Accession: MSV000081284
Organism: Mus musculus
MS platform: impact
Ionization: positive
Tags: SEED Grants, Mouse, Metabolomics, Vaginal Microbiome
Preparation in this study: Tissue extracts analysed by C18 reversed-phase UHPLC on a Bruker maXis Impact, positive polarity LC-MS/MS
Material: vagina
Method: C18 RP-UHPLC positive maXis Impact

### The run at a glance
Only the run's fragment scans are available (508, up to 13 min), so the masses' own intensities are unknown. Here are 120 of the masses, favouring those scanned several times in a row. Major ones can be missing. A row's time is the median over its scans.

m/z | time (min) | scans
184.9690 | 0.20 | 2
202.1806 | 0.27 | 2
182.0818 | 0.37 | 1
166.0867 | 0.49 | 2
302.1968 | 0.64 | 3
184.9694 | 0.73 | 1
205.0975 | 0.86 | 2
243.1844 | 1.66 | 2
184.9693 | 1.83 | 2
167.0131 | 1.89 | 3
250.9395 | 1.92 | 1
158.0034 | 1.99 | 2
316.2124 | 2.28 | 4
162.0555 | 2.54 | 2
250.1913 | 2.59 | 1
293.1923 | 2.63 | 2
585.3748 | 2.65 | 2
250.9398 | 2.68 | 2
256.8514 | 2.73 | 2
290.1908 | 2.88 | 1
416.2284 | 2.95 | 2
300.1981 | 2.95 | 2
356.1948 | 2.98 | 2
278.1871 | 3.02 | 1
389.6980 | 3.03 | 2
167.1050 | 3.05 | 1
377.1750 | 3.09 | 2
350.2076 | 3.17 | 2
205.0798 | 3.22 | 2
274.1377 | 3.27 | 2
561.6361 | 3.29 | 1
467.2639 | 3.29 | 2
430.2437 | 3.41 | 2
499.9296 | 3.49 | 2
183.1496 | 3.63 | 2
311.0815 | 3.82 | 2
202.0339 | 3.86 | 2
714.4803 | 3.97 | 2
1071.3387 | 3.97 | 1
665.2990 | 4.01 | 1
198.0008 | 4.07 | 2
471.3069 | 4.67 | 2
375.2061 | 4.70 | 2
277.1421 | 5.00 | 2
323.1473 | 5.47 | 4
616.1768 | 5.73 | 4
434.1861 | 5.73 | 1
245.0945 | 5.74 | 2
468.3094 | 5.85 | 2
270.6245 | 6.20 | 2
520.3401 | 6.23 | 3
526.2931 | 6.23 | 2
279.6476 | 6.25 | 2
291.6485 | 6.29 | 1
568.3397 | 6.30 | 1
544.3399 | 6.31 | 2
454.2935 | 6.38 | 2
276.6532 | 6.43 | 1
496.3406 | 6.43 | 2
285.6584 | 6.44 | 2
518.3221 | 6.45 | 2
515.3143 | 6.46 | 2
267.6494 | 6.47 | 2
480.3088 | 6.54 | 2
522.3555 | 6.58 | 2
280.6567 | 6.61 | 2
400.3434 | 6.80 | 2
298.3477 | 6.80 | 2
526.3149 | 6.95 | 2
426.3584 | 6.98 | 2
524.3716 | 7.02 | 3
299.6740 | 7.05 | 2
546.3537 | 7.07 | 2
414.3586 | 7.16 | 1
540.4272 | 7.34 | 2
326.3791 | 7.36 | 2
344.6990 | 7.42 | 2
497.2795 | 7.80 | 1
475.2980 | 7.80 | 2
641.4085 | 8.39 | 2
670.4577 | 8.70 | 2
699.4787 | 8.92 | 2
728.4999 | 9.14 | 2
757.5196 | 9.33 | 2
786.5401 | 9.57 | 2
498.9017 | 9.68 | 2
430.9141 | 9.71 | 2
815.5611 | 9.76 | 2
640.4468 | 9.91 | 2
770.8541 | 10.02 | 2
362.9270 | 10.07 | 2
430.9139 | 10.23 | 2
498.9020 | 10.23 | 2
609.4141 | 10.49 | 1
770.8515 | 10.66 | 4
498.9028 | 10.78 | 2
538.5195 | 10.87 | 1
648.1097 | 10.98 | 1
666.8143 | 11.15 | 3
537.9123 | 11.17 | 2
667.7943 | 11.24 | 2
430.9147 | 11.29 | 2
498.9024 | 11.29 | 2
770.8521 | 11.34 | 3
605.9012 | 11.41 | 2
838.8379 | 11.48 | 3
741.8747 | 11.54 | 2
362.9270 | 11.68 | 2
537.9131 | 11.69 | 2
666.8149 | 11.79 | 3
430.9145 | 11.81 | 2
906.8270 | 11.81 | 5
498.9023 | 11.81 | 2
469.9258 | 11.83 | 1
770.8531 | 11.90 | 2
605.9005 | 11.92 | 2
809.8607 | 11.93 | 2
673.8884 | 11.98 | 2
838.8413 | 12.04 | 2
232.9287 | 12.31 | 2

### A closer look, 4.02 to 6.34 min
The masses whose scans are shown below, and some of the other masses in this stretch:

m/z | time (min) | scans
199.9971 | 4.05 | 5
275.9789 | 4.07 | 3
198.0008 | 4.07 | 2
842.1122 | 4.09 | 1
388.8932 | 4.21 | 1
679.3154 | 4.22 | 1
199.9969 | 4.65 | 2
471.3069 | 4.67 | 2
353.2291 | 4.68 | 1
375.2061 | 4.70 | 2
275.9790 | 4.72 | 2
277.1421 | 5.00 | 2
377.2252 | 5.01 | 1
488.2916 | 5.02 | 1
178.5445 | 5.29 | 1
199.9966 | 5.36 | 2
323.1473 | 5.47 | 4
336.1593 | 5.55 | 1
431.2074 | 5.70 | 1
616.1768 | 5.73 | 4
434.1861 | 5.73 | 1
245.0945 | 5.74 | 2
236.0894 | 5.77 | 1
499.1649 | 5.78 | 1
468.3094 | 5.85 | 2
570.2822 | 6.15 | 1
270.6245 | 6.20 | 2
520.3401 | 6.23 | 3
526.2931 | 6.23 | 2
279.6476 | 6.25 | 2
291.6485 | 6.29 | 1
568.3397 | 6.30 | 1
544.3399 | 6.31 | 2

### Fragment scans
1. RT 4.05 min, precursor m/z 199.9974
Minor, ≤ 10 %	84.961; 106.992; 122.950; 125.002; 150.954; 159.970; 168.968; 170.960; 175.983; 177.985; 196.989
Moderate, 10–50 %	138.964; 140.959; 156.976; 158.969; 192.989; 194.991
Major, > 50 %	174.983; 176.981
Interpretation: Reads as inorganic or metal-containing ion.

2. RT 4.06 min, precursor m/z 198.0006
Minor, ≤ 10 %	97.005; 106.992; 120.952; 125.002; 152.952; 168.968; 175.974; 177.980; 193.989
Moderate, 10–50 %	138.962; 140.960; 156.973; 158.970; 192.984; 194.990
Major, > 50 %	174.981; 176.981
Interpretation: Reads as inorganic or metal-containing ion.

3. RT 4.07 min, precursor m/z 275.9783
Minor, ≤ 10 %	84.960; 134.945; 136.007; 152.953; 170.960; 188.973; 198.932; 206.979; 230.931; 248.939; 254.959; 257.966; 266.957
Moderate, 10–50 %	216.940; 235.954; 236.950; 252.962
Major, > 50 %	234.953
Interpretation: Reads as inorganic or metal-containing ion.

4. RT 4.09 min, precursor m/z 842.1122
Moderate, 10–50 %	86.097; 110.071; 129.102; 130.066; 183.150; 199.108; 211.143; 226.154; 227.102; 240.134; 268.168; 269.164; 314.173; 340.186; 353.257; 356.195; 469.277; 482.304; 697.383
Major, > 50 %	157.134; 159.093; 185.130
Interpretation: Low-mass fragments fit 157.134 C8H17N2O+, 130.066 C9H8N+, 110.071 C5H8N3+, 86.097 C5H12N+. Often a marker: 130.066 (indole methylene), 110.071 (histidine immonium), 86.097 (leucine or isoleucine immonium); isomers are possible. Formula: undetermined. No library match.

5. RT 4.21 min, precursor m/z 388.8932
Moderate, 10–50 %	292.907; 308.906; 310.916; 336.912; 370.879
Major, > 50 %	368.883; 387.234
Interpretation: Reads as inorganic or metal-containing ion.

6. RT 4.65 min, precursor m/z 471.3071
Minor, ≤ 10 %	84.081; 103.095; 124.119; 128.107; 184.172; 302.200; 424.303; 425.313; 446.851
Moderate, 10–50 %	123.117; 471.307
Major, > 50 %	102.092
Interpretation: C24H43N2O7+; most likely C24H42N2O7 as [M+H]+. No structure assigned.
Peaks:
  84.081 = C5H10N+
  102.092 = C5H12NO+
  123.117 = C9H15+
  128.107 = C7H14NO+
  471.307 = precursor

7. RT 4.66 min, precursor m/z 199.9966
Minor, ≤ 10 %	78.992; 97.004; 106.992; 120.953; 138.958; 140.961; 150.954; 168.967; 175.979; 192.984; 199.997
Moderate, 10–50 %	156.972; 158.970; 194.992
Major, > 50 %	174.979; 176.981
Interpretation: Reads as inorganic or metal-containing ion.

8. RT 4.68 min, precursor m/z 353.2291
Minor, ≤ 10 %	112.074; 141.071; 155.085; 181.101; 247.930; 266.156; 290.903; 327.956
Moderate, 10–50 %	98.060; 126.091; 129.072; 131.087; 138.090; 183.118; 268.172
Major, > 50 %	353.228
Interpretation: Low-mass fragments fit 141.071 C11H9+, 131.087 C10H11+. Formula: undetermined. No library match.

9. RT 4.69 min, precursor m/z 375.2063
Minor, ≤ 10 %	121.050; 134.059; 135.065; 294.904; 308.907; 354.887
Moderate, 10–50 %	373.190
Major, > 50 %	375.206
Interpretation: Ion formula probably C24H27N2O2+. This scan alone may not settle the call.

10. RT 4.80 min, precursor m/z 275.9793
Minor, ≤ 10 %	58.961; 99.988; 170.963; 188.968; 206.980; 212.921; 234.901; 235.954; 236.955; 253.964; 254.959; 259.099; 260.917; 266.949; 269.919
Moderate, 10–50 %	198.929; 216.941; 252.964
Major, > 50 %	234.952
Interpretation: Reads as inorganic or metal-containing ion.

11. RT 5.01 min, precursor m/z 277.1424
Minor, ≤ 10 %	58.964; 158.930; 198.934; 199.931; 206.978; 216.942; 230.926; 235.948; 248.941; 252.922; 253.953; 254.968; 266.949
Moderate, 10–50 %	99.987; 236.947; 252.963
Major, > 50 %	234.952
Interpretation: Reads as inorganic or metal-containing ion.

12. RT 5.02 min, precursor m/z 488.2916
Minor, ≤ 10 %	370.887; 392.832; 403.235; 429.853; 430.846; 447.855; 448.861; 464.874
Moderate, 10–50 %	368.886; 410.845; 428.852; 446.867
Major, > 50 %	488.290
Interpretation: Ion formula probably C28H39N3NaO3+. This scan alone may not settle the call.

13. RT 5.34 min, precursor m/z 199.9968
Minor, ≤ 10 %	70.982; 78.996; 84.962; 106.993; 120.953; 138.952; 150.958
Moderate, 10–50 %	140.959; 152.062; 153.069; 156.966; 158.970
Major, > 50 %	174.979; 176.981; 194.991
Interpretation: Reads as inorganic or metal-containing ion.

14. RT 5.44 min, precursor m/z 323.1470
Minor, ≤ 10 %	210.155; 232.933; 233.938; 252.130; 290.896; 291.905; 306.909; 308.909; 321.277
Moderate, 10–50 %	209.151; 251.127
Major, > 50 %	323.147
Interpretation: Composition C15H24NaO6+; not identified further. This scan alone may not settle the call.
Peaks:
  209.151 = C11H22NaO2+ loss of C4H2O4
  251.127 = C12H20NaO4+ loss of C3H4O2
  323.147 = precursor

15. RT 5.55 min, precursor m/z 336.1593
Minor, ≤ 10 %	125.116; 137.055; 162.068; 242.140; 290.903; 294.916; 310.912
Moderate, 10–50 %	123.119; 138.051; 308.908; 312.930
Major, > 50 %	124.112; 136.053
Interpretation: Low-mass fragments fit 124.112 C8H14N+. Tentative formulas, best first: C21H22NO3+ 0.46. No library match.

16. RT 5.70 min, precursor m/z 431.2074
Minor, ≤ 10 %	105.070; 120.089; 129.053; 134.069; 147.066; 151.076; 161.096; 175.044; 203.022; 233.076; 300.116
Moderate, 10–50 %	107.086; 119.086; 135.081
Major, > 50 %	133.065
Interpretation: Ion formula probably C24H31O7+.
Peaks:
  107.086 = C8H11+
  119.086 = C9H11+
  133.065 = C9H9O+
  135.081 = C9H11O+

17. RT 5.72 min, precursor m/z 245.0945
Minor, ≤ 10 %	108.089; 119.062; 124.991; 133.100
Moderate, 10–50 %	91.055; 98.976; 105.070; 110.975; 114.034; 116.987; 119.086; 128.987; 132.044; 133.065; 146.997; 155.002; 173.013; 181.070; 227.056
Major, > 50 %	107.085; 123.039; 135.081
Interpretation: Low-mass fragments fit 135.081 C9H11O+, 119.086 C9H11+, 107.085 C8H11+, 105.070 C8H9+, 91.055 C7H7+. Often a marker: 91.055 (benzyl or tropylium); isomers are possible. Formula: undetermined. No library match.

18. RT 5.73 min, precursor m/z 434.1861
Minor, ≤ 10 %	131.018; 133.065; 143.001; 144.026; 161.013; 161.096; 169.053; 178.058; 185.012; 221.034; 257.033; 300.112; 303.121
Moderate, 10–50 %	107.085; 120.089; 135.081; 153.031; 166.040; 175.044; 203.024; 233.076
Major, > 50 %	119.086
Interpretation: Low-mass fragments fit 119.086 C9H11+, 107.085 C8H11+. Formula: undetermined. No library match.

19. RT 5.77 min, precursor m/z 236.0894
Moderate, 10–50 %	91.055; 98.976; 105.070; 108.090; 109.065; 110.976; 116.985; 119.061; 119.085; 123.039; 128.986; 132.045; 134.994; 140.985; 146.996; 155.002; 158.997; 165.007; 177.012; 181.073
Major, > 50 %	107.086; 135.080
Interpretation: Low-mass fragments fit 107.086 C8H11+, 105.070 C8H9+, 91.055 C7H7+. Often a marker: 91.055 (benzyl or tropylium); isomers are possible. Formula: undetermined. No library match.

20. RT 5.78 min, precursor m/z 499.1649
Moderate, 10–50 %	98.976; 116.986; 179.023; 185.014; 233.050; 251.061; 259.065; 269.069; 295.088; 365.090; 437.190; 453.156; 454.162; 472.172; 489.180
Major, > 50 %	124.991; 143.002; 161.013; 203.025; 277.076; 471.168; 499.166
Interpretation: Reads as metal adduct ion.

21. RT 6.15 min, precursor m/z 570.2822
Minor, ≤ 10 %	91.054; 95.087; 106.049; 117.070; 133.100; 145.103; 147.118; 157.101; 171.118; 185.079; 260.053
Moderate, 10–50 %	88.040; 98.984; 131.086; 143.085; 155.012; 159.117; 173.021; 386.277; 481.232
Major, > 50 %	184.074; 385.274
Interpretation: Probably LPS 22:6, C28H44NO9P, as [M+H]+.
Peaks:
  88.040 = C3H6NO2+
  91.054 = C7H7+
  98.984 = H4O4P+
  117.070 = C9H9+
  131.086 = C10H11+
  143.085 = C11H11+
  155.012 = C3H8O5P+
  157.101 = C12H13+
  159.117 = C12H15+
  173.021 = C3H10O6P+
  184.074 = C5H15NO4P+
  260.053 = C6H15NO8P+
  385.274 = C25H37O3+ loss of C3H8NO6P

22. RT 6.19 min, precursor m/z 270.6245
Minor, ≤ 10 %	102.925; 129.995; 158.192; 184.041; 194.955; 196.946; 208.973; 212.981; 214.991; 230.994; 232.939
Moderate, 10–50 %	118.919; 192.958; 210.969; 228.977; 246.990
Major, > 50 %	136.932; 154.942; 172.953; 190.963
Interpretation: Reads as inorganic or metal-containing ion.

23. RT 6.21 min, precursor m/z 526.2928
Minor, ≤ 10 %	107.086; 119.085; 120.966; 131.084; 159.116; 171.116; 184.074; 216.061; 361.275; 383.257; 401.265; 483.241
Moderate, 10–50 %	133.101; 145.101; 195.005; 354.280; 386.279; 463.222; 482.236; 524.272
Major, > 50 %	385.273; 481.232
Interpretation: Ion formula probably C27H45NO7P+.

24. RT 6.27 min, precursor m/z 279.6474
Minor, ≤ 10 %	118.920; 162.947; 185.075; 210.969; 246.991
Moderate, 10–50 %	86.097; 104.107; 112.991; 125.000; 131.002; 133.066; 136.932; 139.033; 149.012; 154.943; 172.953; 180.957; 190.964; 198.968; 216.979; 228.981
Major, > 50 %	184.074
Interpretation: Formula: undetermined. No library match.

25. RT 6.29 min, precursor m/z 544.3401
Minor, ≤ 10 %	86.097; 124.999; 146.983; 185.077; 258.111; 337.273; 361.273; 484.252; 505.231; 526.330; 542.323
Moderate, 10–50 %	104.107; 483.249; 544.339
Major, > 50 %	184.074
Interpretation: Probably LPC 20:4, C28H50NO7P, as [M+H]+.
Peaks:
  86.097 = C5H12N+
  104.107 = C5H14NO+
  124.999 = C2H6O4P+
  184.074 = C5H15NO4P+
  544.339 = precursor

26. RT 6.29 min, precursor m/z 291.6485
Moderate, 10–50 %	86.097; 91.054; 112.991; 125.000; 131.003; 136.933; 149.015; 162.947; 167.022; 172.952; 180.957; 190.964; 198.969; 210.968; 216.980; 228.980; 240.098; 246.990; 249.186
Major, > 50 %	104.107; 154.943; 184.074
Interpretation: Low-mass fragments fit 91.054 C7H7+, 86.097 C5H12N+. Formula: undetermined. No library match.

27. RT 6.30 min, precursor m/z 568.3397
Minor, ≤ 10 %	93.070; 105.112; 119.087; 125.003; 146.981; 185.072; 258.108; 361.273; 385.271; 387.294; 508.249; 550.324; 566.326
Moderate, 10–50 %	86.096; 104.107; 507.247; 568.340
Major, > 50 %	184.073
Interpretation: Probably LPC 22:6, C30H50NO7P, as [M+H]+.
Peaks:
  86.096 = C5H12N+
  104.107 = C5H14NO+
  184.073 = C5H15NO4P+
  385.271 = C18H42O6P+ loss of C12H9NO
  568.340 = precursor

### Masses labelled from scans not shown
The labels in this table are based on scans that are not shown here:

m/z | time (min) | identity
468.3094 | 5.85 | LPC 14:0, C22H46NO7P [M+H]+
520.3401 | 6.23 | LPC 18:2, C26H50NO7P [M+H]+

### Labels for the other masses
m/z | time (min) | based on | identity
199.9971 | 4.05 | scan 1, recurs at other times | probably an inorganic or metal-containing ion (perhaps background, or a peak's tail)
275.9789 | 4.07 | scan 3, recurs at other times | probably an inorganic or metal-containing ion (perhaps background, or a peak's tail)
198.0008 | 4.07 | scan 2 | probably an inorganic or metal-containing ion
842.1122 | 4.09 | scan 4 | unknown
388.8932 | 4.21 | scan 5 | probably an inorganic or metal-containing ion
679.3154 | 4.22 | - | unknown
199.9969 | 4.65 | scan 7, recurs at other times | probably an inorganic or metal-containing ion (perhaps background, or a peak's tail)
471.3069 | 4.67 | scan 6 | probably C24H42N2O7 [M+H]+
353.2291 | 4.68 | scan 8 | unknown
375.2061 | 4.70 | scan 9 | tentatively C24H27N2O2+
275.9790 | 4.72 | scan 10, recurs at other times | probably an inorganic or metal-containing ion (perhaps background, or a peak's tail)
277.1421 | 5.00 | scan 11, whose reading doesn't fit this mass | unknown
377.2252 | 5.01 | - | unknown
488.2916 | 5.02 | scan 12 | tentatively C28H39N3NaO3+
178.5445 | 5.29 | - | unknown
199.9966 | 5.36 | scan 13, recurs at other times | probably an inorganic or metal-containing ion (perhaps background, or a peak's tail)
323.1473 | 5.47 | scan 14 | probably C15H24NaO6+
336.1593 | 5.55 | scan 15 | unknown
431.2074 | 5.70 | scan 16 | tentatively C24H31O7+
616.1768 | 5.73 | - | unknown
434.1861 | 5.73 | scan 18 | unknown
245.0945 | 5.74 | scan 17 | unknown
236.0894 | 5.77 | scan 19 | unknown
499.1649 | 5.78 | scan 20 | probably a metal adduct ion
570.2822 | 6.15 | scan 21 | likely LPS 22:6, C28H44NO9P [M+H]+
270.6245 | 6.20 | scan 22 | probably an inorganic or metal-containing ion
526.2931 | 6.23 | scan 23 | tentatively C27H45NO7P+
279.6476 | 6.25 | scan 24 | unknown
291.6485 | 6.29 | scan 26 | unknown
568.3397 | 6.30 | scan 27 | likely LPC 22:6, C30H50NO7P [M+H]+
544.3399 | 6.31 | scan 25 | likely LPC 20:4, C28H50NO7P [M+H]+